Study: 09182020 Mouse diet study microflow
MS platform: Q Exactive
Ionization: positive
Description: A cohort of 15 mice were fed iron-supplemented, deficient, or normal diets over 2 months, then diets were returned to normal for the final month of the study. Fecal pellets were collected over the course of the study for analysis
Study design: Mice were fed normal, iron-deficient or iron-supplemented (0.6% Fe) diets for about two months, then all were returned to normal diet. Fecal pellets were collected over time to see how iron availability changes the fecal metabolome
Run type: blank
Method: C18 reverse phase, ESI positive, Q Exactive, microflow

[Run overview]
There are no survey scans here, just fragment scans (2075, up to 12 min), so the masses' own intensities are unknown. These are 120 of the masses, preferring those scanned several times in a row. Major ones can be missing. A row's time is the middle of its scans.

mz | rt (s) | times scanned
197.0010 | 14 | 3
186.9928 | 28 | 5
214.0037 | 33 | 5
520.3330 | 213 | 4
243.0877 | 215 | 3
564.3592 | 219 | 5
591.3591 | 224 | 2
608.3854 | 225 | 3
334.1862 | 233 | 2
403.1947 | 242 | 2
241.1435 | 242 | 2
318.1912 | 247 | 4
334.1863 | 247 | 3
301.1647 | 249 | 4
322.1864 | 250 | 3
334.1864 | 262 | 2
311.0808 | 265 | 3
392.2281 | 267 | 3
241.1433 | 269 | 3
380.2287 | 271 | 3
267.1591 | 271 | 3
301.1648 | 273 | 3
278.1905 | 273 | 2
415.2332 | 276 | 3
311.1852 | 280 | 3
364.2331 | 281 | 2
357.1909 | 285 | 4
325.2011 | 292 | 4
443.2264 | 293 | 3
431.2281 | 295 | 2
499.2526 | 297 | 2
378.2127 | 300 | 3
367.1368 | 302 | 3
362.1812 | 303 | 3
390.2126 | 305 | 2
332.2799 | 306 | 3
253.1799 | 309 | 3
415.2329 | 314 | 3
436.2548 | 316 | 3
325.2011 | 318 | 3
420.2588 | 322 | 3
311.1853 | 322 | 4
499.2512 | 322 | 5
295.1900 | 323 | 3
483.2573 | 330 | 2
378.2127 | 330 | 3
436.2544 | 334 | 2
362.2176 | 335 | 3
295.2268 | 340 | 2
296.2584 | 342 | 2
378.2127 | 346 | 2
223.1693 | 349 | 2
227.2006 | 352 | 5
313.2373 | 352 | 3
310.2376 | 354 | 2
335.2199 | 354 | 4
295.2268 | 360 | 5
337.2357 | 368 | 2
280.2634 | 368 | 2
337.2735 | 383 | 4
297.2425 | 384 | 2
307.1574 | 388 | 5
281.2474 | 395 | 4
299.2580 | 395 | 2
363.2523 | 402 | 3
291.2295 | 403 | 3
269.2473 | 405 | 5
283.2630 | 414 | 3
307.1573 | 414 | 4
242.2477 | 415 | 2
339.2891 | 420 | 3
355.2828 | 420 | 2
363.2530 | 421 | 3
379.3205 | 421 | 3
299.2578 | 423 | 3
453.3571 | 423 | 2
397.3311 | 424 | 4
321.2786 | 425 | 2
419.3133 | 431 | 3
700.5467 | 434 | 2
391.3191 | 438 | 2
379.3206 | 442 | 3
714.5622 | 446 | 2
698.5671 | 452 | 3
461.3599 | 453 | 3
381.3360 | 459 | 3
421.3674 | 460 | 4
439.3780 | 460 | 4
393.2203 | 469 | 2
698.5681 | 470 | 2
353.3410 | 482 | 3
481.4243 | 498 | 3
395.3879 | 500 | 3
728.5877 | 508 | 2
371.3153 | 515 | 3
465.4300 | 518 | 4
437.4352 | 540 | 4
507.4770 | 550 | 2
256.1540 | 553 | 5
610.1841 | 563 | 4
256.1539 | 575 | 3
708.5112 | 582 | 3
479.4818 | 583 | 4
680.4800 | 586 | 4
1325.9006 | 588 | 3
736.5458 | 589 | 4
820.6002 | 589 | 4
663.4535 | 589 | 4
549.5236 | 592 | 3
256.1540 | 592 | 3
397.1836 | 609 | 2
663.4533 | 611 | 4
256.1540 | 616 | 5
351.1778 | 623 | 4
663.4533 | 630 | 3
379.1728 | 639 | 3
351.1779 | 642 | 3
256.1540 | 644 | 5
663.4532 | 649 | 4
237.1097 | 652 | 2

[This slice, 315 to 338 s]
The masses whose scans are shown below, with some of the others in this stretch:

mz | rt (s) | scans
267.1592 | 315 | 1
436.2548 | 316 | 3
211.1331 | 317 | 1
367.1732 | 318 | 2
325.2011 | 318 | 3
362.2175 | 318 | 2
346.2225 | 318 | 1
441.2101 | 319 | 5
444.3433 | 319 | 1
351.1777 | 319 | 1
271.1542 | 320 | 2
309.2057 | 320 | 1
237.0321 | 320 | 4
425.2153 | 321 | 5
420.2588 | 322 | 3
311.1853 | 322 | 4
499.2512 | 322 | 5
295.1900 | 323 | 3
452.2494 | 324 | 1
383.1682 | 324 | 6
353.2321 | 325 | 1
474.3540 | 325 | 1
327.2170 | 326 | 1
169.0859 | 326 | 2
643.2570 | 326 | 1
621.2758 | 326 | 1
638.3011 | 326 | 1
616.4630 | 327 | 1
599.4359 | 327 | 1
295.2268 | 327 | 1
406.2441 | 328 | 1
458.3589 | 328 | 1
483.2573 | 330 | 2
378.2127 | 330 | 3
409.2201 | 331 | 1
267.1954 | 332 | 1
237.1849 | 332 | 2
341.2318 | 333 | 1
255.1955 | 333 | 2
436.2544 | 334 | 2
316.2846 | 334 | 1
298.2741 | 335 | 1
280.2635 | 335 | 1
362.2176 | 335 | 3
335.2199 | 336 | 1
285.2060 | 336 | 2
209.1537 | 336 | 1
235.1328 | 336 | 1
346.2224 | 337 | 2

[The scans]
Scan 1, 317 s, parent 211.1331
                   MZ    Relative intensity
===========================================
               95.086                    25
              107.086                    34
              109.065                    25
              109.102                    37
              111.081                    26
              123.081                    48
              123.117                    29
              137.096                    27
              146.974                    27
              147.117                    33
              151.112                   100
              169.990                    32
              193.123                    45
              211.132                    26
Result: C12H19O3+; most likely C12H18O3 as [M+H]+. No structure assigned. (p = 0.91).
Annotated peaks:
211.132 C12H19O3+ precursor
193.123 C12H17O2+ loss of H2O
151.112 C10H15O+ loss of C2H4O2
147.117 C11H15+ loss of CH2O2 + H2O
111.081 C7H11O+ loss of C5H8O2
109.102 C8H13+ loss of C4H6O3
109.065 C7H9O+ loss of C5H10O2
107.086 C8H11+ loss of C4H8O3
95.086 C7H11+ loss of C5H8O3

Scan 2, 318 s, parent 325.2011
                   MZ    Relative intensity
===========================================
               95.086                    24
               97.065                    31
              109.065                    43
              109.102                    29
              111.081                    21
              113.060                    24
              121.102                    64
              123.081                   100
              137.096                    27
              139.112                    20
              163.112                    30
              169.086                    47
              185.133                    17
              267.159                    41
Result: Ion formula C18H29O5+; adduct and structure open. (p = 0.99).
Annotated peaks:
267.159 C15H23O4+ loss of C3H6O
169.086 C9H13O3+ loss of C9H16O2
163.112 C11H15O+ loss of C7H14O4
139.112 C9H15O+ loss of C9H14O4
113.060 C6H9O2+
111.081 C7H11O+
109.102 C8H13+
109.065 C7H9O+
97.065 C6H9O+
95.086 C7H11+

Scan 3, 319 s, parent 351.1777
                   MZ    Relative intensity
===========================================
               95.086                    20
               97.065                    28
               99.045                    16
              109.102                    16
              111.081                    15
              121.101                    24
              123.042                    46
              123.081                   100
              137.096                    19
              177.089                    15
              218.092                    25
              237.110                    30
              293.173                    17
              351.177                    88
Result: Best ion formula, uncertain: C17H28NaO6+. Another ion of the same compound would help confirm this. (p = 0.89).
Annotated peaks:
351.177 C17H28NaO6+ precursor
293.173 C15H26NaO4+ loss of C2H2O2
237.110 C11H18NaO4+ loss of C6H10O2
218.092 C11H15NaO3+•
177.089 C9H14NaO2+ loss of C8H14O4
111.081 C7H11O+
109.102 C8H13+
99.045 C5H7O2+
97.065 C6H9O+
95.086 C7H11+

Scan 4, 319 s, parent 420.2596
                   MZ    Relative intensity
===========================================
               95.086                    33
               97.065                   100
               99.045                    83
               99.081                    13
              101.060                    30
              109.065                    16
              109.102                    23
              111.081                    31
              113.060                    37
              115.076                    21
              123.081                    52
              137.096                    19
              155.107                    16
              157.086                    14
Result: C20H38NO8+; most likely C20H34O8 as [M+NH4]+. No structure assigned. (p = 0.92).
Annotated peaks:
157.086 C8H13O3+
155.107 C9H15O2+
115.076 C6H11O2+
113.060 C6H9O2+
111.081 C7H11O+
109.102 C8H13+
109.065 C7H9O+
101.060 C5H9O2+
99.081 C6H11O+
99.045 C5H7O2+
97.065 C6H9O+
95.086 C7H11+

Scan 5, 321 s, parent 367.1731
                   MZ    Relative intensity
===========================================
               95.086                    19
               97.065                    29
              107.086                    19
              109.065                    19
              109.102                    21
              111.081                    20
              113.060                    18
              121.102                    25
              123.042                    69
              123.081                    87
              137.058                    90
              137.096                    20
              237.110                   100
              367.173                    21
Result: Best ion formula, uncertain: C17H28NaO7+. (p = 0.76).
Annotated peaks:
367.173 C17H28NaO7+ precursor
237.110 C11H18NaO4+ loss of C6H10O3
137.058 C6H10NaO2+
113.060 C6H9O2+
111.081 C7H11O+
109.102 C8H13+
109.065 C7H9O+
107.086 C8H11+
97.065 C6H9O+
95.086 C7H11+

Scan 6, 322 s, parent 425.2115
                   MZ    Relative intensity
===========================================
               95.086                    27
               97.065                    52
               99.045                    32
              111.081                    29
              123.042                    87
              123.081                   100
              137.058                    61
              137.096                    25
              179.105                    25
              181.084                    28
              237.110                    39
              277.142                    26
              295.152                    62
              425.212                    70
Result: By mass alone: 111.081 C7H11O+, 99.045 C5H7O2+, 97.065 C6H9O+, 95.086 C7H11+. Formula: undetermined. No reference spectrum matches.

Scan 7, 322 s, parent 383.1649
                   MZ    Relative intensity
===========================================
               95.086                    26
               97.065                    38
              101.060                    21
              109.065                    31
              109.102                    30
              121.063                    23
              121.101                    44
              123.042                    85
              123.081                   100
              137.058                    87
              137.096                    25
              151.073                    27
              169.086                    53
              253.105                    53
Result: By mass alone: 109.102 C8H13+, 109.065 C7H9O+, 101.060 C5H9O2+, 97.065 C6H9O+, 95.086 C7H11+. Formula: undetermined. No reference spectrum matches.

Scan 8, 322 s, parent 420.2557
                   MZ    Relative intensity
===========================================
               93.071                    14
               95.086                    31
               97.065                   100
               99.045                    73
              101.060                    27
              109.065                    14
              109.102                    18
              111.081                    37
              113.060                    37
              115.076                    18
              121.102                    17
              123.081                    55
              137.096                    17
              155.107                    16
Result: Formula candidates: C18H39NNaO8+ 0.57; C24H38NO3S+ 0.43. Top candidate: [M+Na]+ of C18H39NO8. If C18H39NNaO8+: assigned ions: 155.107 C9H15O2+, 115.076 C6H11O2+, 113.060 C6H9O2+, 111.081 C7H11O+, 109.102 C8H13+, 109.065 C7H9O+, 101.060 C5H9O2+, 99.045 C5H7O2+, 97.065 C6H9O+, 95.086 C7H11+, 93.071 C7H9+. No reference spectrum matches.

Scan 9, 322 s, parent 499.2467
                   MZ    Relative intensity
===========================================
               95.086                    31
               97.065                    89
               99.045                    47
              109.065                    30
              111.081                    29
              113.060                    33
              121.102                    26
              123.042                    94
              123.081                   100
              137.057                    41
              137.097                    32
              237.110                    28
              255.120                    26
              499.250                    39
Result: By mass alone: 113.060 C6H9O2+, 111.081 C7H11O+, 109.065 C7H9O+, 99.045 C5H7O2+, 97.065 C6H9O+, 95.086 C7H11+. Formula: undetermined. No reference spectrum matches.

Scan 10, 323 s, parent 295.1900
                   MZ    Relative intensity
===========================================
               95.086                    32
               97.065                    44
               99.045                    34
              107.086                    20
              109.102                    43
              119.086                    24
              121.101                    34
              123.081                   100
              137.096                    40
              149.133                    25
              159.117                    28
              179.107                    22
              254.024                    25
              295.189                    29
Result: Ion formula C17H27O4+; adduct and structure open. (p = 0.99).
Annotated peaks:
295.189 C17H27O4+ precursor
179.107 C11H15O2+ loss of C6H12O2
159.117 C12H15+ loss of C5H12O4
149.133 C11H17+ loss of C6H10O4
119.086 C9H11+ loss of C8H16O4
109.102 C8H13+ loss of C9H14O4
107.086 C8H11+ loss of C9H16O4
99.045 C5H7O2+ loss of C12H20O2
97.065 C6H9O+ loss of C11H18O3
95.086 C7H11+

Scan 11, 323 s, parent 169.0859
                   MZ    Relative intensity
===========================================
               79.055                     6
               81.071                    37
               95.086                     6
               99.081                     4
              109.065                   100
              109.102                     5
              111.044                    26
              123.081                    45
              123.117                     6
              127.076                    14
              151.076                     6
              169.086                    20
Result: Ion formula C9H13O3+; adduct and structure open. (p = 1.00).
Annotated peaks:
169.086 C9H13O3+ precursor
151.076 C9H11O2+ loss of H2O
127.076 C7H11O2+ loss of C2H2O
111.044 C6H7O2+ loss of C3H6O
109.065 C7H9O+ loss of C2H4O2
99.081 C6H11O+ loss of C3H2O2
95.086 C7H11+ loss of C2H2O3
81.071 C6H9+ loss of C3H4O3
79.055 C6H7+ loss of C3H6O3

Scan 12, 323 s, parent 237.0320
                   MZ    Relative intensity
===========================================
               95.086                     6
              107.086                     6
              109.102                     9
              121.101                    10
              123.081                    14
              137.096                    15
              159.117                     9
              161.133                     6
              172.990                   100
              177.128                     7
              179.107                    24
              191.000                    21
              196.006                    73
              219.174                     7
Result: Reads as iron adduct ion (FeC9H13N2O2+). (p = 0.55)

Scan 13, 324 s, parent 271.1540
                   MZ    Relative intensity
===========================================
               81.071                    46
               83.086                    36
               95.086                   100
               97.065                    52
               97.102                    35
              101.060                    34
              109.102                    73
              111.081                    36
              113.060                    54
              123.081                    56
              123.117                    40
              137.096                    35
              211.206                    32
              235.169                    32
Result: C14H23O5+; most likely C14H22O5 as [M+H]+. No structure assigned. (p = 0.76).
Annotated peaks:
113.060 C6H9O2+ loss of C8H14O3
111.081 C7H11O+ loss of C7H12O4
109.102 C8H13+ loss of C6H10O5
101.060 C5H9O2+ loss of C9H14O3
97.102 C7H13+ loss of C7H10O5
97.065 C6H9O+ loss of C8H14O4
95.086 C7H11+ loss of C7H12O5
83.086 C6H11+ loss of C8H12O5
81.071 C6H9+ loss of C8H14O5

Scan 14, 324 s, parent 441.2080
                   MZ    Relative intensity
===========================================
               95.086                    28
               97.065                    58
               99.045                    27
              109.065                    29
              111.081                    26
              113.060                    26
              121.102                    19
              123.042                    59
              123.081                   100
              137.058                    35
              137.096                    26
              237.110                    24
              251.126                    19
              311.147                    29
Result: C20H34NaO9+; most likely C20H34O9 as [M+Na]+. No structure assigned. A better scan would help confirm this. (p = 0.72).
Annotated peaks:
311.147 C14H24NaO6+ loss of C6H10O3
251.126 C12H20NaO4+ loss of C8H14O5
237.110 C11H18NaO4+
137.058 C6H10NaO2+
113.060 C6H9O2+
111.081 C7H11O+
109.065 C7H9O+
99.045 C5H7O2+
97.065 C6H9O+
95.086 C7H11+

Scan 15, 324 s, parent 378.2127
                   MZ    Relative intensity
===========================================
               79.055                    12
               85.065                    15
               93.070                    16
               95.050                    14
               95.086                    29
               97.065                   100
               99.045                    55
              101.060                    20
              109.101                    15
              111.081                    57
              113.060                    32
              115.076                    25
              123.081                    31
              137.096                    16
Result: Ion formula C17H32NO8+; adduct and structure open. (p = 0.95).
Candidates for C17H28O8 [M+NH4]+, with the chance of each:
C(OCC(COCC1CO1)(COCC1CO1)COCC1CO1)C1CO1 25%
not listed 75%
Annotated peaks:
115.076 C6H11O2+
113.060 C6H9O2+
111.081 C7H11O+
109.101 C8H13+
101.060 C5H9O2+
99.045 C5H7O2+
97.065 C6H9O+
95.086 C7H11+
95.050 C6H7O+
93.070 C7H9+
85.065 C5H9O+
79.055 C6H7+

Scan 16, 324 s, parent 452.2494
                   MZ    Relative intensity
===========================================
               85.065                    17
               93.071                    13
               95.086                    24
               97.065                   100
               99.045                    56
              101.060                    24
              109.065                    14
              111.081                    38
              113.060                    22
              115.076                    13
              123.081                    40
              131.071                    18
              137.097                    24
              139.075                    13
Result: C20H38NO10+; most likely C20H34O10 as [M+NH4]+. No structure assigned. (p = 0.75).
Annotated peaks:
139.075 C8H11O2+
131.071 C6H11O3+
115.076 C6H11O2+
113.060 C6H9O2+
111.081 C7H11O+
109.065 C7H9O+
101.060 C5H9O2+
99.045 C5H7O2+
97.065 C6H9O+
95.086 C7H11+
93.071 C7H9+
85.065 C5H9O+

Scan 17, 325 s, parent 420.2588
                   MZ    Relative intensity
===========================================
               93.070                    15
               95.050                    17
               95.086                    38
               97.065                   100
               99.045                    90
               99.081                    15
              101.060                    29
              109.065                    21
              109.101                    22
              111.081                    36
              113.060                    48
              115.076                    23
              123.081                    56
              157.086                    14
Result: C20H38NO8+; most likely C20H34O8 as [M+NH4]+. No structure assigned. (p = 0.92).
Annotated peaks:
157.086 C8H13O3+
115.076 C6H11O2+
113.060 C6H9O2+
111.081 C7H11O+
109.101 C8H13+
109.065 C7H9O+
101.060 C5H9O2+
99.081 C6H11O+
99.045 C5H7O2+
97.065 C6H9O+
95.086 C7H11+
95.050 C6H7O+
93.070 C7H9+

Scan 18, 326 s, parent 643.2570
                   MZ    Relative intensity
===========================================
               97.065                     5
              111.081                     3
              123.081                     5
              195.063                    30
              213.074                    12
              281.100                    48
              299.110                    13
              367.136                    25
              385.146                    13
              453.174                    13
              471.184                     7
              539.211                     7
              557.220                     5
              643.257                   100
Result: [M+Na]+ of C28H44O15, probably CC(O)CC(=O)OC(C)CC(=O)OC(C)CC(=O)OC(C)CC(=O)OC(C)CC(=O)OC(C)CC(=O)OC(C)CC(=O)O. (p = 0.78). Class: Carboxylic acids and derivatives.
Candidates for C28H44O15 [M+Na]+, with the chance of each:
CC(O)CC(=O)OC(C)CC(=O)OC(C)CC(=O)OC(C)CC(=O)OC(C)CC(=O)OC(C)CC(=O)OC(C)CC(=O)O 78%
not listed 22%
Annotated peaks:
643.257 C28H44NaO15+ precursor
557.220 C24H38NaO13+ loss of C4H6O2
539.211 C24H36NaO12+ loss of C4H8O3
471.184 C20H32NaO11+ loss of C8H12O4
453.174 C20H30NaO10+ loss of C8H14O5
367.136 C16H24NaO8+
299.110 C12H20NaO7+
281.100 C12H18NaO6+
213.074 C8H14NaO5+
195.063 C8H12NaO4+
111.081 C7H11O+
97.065 C6H9O+

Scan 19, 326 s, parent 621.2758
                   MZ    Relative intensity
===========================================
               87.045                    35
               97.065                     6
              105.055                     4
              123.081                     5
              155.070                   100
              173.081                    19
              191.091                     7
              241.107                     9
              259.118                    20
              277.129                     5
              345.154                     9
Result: Comes out with scan 18, and the two masses fit one molecule, C28H44O15, as [M+Na]+ there and [M+H]+ here. [M+H]+ of C28H44O15; best candidate, uncertain: CC(O)CC(=O)OC(C)CC(=O)OC(C)CC(=O)OC(C)CC(=O)OC(C)CC(=O)OC(C)CC(=O)OC(C)CC(=O)O. (p = 0.64). Class: Carboxylic acids and derivatives.
Candidates for C28H44O15 [M+H]+, with the chance of each:
CC(O)CC(=O)OC(C)CC(=O)OC(C)CC(=O)OC(C)CC(=O)OC(C)CC(=O)OC(C)CC(=O)OC(C)CC(=O)O 64%
not listed 36%
Annotated peaks:
345.154 C16H25O8+
277.129 C12H21O7+
259.118 C12H19O6+
241.107 C12H17O5+
191.091 C8H15O5+
173.081 C8H13O4+
155.070 C8H11O3+
105.055 C4H9O3+
97.065 C6H9O+
87.045 C4H7O2+

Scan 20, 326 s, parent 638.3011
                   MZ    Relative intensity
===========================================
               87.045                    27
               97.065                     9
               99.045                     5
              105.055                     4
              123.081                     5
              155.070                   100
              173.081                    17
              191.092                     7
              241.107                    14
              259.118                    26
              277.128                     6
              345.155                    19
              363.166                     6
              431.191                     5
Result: Appears at about the same time as scan 18, and the two masses fit one molecule, C28H44O15, as [M+Na]+ there and [M+NH4]+ here. [M+NH4]+ of C28H44O15, probably CC(O)CC(=O)OC(C)CC(=O)OC(C)CC(=O)OC(C)CC(=O)OC(C)CC(=O)OC(C)CC(=O)OC(C)CC(=O)O. (p = 0.74). Class: Carboxylic acids and derivatives.
Candidates for C28H44O15 [M+NH4]+, with the chance of each:
CC(O)CC(=O)OC(C)CC(=O)OC(C)CC(=O)OC(C)CC(=O)OC(C)CC(=O)OC(C)CC(=O)OC(C)CC(=O)O 74%
not listed 26%
Annotated peaks:
363.166 C16H27O9+
345.155 C16H25O8+
277.128 C12H21O7+
259.118 C12H19O6+
241.107 C12H17O5+
191.092 C8H15O5+
173.081 C8H13O4+
155.070 C8H11O3+
105.055 C4H9O3+
99.045 C5H7O2+
97.065 C6H9O+
87.045 C4H7O2+

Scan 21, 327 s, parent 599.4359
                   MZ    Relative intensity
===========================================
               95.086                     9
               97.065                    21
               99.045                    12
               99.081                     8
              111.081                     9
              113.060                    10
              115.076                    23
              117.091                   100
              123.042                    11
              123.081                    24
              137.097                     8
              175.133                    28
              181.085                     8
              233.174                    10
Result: [M+H]+ of C30H62O11, probably PPG (10), CC(O)COC(C)COC(C)COC(C)COC(C)COC(C)COC(C)COC(C)COC(C)COC(C)CO. (p = 0.83). Class: Organooxygen compounds.
Candidates for C30H62O11 [M+H]+, with the chance of each:
PPG (10), CC(O)COC(C)COC(C)COC(C)COC(C)COC(C)COC(C)COC(C)COC(C)COC(C)CO 83%
CC(O)COC(C)COC(C)COC(C)COC(C)COCC(C)OCC(C)OCC(C)OCC(C)OCC(C)O 7%
not listed 10%
Annotated peaks:
175.133 C9H19O3+
117.091 C6H13O2+
115.076 C6H11O2+
113.060 C6H9O2+
111.081 C7H11O+
99.081 C6H11O+
99.045 C5H7O2+
97.065 C6H9O+
95.086 C7H11+

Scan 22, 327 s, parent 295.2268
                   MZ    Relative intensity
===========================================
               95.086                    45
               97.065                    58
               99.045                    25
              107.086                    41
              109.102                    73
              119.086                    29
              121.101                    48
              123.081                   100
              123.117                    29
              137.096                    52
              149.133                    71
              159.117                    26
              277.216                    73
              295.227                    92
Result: Ion formula C18H31O3+; adduct and structure open. (p = 1.00).
Annotated peaks:
295.227 C18H31O3+ precursor
277.216 C18H29O2+ loss of H2O
159.117 C12H15+
149.133 C11H17+ loss of C7H14O3
119.086 C9H11+ loss of C9H20O3
109.102 C8H13+ loss of C10H18O3
107.086 C8H11+ loss of C10H20O3
99.045 C5H7O2+ loss of C13H24O
97.065 C6H9O+ loss of C12H22O2
95.086 C7H11+

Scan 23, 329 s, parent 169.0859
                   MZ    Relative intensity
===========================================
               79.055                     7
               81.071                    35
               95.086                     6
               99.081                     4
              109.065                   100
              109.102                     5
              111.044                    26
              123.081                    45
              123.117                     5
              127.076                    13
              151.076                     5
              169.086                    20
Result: Ion formula C9H13O3+; adduct and structure open. (p = 1.00).
Annotated peaks:
169.086 C9H13O3+ precursor
151.076 C9H11O2+ loss of H2O
127.076 C7H11O2+ loss of C2H2O
111.044 C6H7O2+ loss of C3H6O
109.065 C7H9O+ loss of C2H4O2
99.081 C6H11O+ loss of C3H2O2
95.086 C7H11+ loss of C2H2O3
81.071 C6H9+ loss of C3H4O3
79.055 C6H7+ loss of C3H6O3

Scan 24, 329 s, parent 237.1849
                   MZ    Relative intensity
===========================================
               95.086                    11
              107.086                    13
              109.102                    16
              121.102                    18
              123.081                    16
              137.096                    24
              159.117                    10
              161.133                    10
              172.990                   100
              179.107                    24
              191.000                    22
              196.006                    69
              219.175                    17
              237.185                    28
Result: C15H25O2+; most likely C15H24O2 as [M+H]+. No structure assigned.

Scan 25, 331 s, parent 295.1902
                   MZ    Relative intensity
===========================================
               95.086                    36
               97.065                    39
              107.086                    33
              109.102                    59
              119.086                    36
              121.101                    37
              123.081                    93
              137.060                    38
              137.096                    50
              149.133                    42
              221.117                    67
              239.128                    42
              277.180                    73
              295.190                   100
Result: Ion formula C17H27O4+; adduct and structure open. (p = 0.99).
Annotated peaks:
295.190 C17H27O4+ precursor
277.180 C17H25O3+ loss of H2O
239.128 C13H19O4+ loss of C4H8
221.117 C13H17O3+ loss of C4H10O
149.133 C11H17+ loss of C6H10O4
137.060 C8H9O2+ loss of C9H18O2
119.086 C9H11+ loss of C8H16O4
109.102 C8H13+ loss of C9H14O4
107.086 C8H11+ loss of C9H16O4
97.065 C6H9O+ loss of C11H18O3
95.086 C7H11+

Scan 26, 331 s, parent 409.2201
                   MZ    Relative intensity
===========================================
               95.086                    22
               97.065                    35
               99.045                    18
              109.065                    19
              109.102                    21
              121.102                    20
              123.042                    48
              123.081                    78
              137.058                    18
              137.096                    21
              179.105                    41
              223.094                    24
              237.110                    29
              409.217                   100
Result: By mass alone: 109.102 C8H13+, 109.065 C7H9O+, 99.045 C5H7O2+, 97.065 C6H9O+, 95.086 C7H11+. Formula candidates: C20H34NaO7+ 0.21. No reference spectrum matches.

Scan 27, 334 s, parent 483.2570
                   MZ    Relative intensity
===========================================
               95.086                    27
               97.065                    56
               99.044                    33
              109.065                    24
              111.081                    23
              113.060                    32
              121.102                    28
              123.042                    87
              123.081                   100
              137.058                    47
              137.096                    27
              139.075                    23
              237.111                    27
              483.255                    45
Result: Best ion formula, uncertain: C23H40NaO9+. (p = 0.61).
Annotated peaks:
483.255 C23H40NaO9+ precursor
237.111 C11H18NaO4+
139.075 C8H11O2+
137.058 C6H10NaO2+
113.060 C6H9O2+
111.081 C7H11O+
109.065 C7H9O+
99.044 C5H7O2+
97.065 C6H9O+
95.086 C7H11+

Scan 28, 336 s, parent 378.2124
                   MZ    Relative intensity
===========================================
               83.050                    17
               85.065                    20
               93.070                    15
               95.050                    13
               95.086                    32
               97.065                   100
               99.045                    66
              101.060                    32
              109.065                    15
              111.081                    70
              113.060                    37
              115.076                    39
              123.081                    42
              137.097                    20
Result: Ion formula C17H32NO8+; adduct and structure open. (p = 0.95).
Candidates for C17H28O8 [M+NH4]+, with the chance of each:
C(OCC(COCC1CO1)(COCC1CO1)COCC1CO1)C1CO1 25%
not listed 75%
Annotated peaks:
115.076 C6H11O2+
113.060 C6H9O2+
111.081 C7H11O+
109.065 C7H9O+
101.060 C5H9O2+
99.045 C5H7O2+
97.065 C6H9O+
95.086 C7H11+
95.050 C6H7O+
93.070 C7H9+
85.065 C5H9O+
83.050 C5H7O+

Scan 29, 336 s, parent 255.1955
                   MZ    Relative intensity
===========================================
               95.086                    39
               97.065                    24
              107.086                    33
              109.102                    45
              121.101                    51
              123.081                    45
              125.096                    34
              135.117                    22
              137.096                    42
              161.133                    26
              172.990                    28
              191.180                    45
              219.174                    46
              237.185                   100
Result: Ion formula C15H27O3+; adduct and structure open. (p = 1.00).
Annotated peaks:
237.185 C15H25O2+ loss of H2O
219.174 C15H23O+ loss of 2 H2O
191.180 C14H23+ loss of CH2O2 + H2O
161.133 C12H17+
109.102 C8H13+ loss of C7H14O3
107.086 C8H11+ loss of C7H16O3
97.065 C6H9O+ loss of C9H18O2
95.086 C7H11+ loss of C8H16O3

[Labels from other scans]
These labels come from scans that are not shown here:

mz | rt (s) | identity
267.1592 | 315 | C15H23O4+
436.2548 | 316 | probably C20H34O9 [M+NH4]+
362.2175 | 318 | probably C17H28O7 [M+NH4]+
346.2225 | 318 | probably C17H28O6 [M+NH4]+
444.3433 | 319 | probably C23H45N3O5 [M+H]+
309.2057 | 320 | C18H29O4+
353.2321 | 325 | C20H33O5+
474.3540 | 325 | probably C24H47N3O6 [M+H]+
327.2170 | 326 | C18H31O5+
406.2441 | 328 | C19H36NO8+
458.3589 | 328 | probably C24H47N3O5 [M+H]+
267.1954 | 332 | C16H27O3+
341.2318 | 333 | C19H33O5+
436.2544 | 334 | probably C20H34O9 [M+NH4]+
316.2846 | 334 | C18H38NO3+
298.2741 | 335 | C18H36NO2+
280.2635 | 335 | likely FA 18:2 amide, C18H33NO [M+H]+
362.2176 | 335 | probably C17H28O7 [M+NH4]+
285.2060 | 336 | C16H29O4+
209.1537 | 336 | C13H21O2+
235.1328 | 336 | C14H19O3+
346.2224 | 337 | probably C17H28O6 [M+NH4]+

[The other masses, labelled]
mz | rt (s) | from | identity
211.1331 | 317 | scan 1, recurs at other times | probably C12H18O3 [M+H]+ (perhaps background, or a peak's tail)
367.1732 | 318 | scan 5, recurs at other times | tentatively C17H28NaO7+ (perhaps background, or a peak's tail)
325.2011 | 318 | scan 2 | C18H29O5+
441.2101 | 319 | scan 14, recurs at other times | probably C20H34O9 [M+Na]+ (perhaps background, or a peak's tail)
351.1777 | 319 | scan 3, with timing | probably [M+Na]+ of the molecule that gives 346.2225 (C17H28O6)
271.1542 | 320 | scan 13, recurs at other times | probably C14H22O5 [M+H]+ (perhaps background, or a peak's tail)
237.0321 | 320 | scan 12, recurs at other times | probably an iron adduct ion (perhaps background, or a peak's tail)
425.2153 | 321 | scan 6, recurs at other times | not assigned (perhaps background, or a peak's tail)
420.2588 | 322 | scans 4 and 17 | probably C20H34O8 [M+NH4]+
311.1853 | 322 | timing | probably [M+H-H2O]+ of the molecule that gives 346.2225 (C17H28O6)
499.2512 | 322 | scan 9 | not assigned
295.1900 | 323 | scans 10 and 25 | C17H27O4+
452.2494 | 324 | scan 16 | probably C20H34O10 [M+NH4]+
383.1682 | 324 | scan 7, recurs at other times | not assigned (perhaps background, or a peak's tail)
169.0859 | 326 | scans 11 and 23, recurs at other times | C9H13O3+ (perhaps background, or a peak's tail)
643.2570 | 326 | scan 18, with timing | probably [M+Na]+ of the molecule that gives 638.3011 (C28H44O15), usually a lab contaminant
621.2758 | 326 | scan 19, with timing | probably [M+H]+ of the molecule that gives 638.3011 (C28H44O15), usually a lab contaminant
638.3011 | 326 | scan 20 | likely CC(O)CC(=O)OC(C)CC(=O)OC(C)CC(=O)OC(C)CC(=O)OC(C)CC(=O)OC(C)CC(=O)OC(C)CC(=O)O, C28H44O15 [M+NH4]+, usually a lab contaminant
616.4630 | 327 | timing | probably [M+NH4]+ of the molecule that gives 599.4359 (likely PPG (10)), usually a lab contaminant
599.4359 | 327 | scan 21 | likely PPG (10), C30H62O11 [M+H]+, usually a lab contaminant
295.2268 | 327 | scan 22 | C18H31O3+
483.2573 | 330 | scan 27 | tentatively C23H40NaO9+
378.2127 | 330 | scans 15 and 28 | C17H32NO8+
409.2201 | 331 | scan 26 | not assigned
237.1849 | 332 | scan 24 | probably C15H24O2 [M+H]+
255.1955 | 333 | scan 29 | C15H27O3+
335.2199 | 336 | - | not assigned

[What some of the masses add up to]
- At 318 s, 3 masses probably come from one molecule, C17H28O6: 346.2225 [M+NH4]+, 351.1777 [M+Na]+ and 311.1853 [M+H-H2O]+.
- At 326 s, 3 masses probably come from one molecule, likely CC(O)CC(=O)OC(C)CC(=O)OC(C)CC(=O)OC(C)CC(=O)OC(C)CC(=O)OC(C)CC(=O)OC(C)CC(=O)O (C28H44O15), usually a lab contaminant: 638.3011 [M+NH4]+, 621.2758 [M+H]+ and 643.2570 [M+Na]+.
- At 327 s, 2 masses probably come from one molecule, likely PPG (10) (C30H62O11), usually a lab contaminant: 599.4359 [M+H]+ and 616.4630 [M+NH4]+.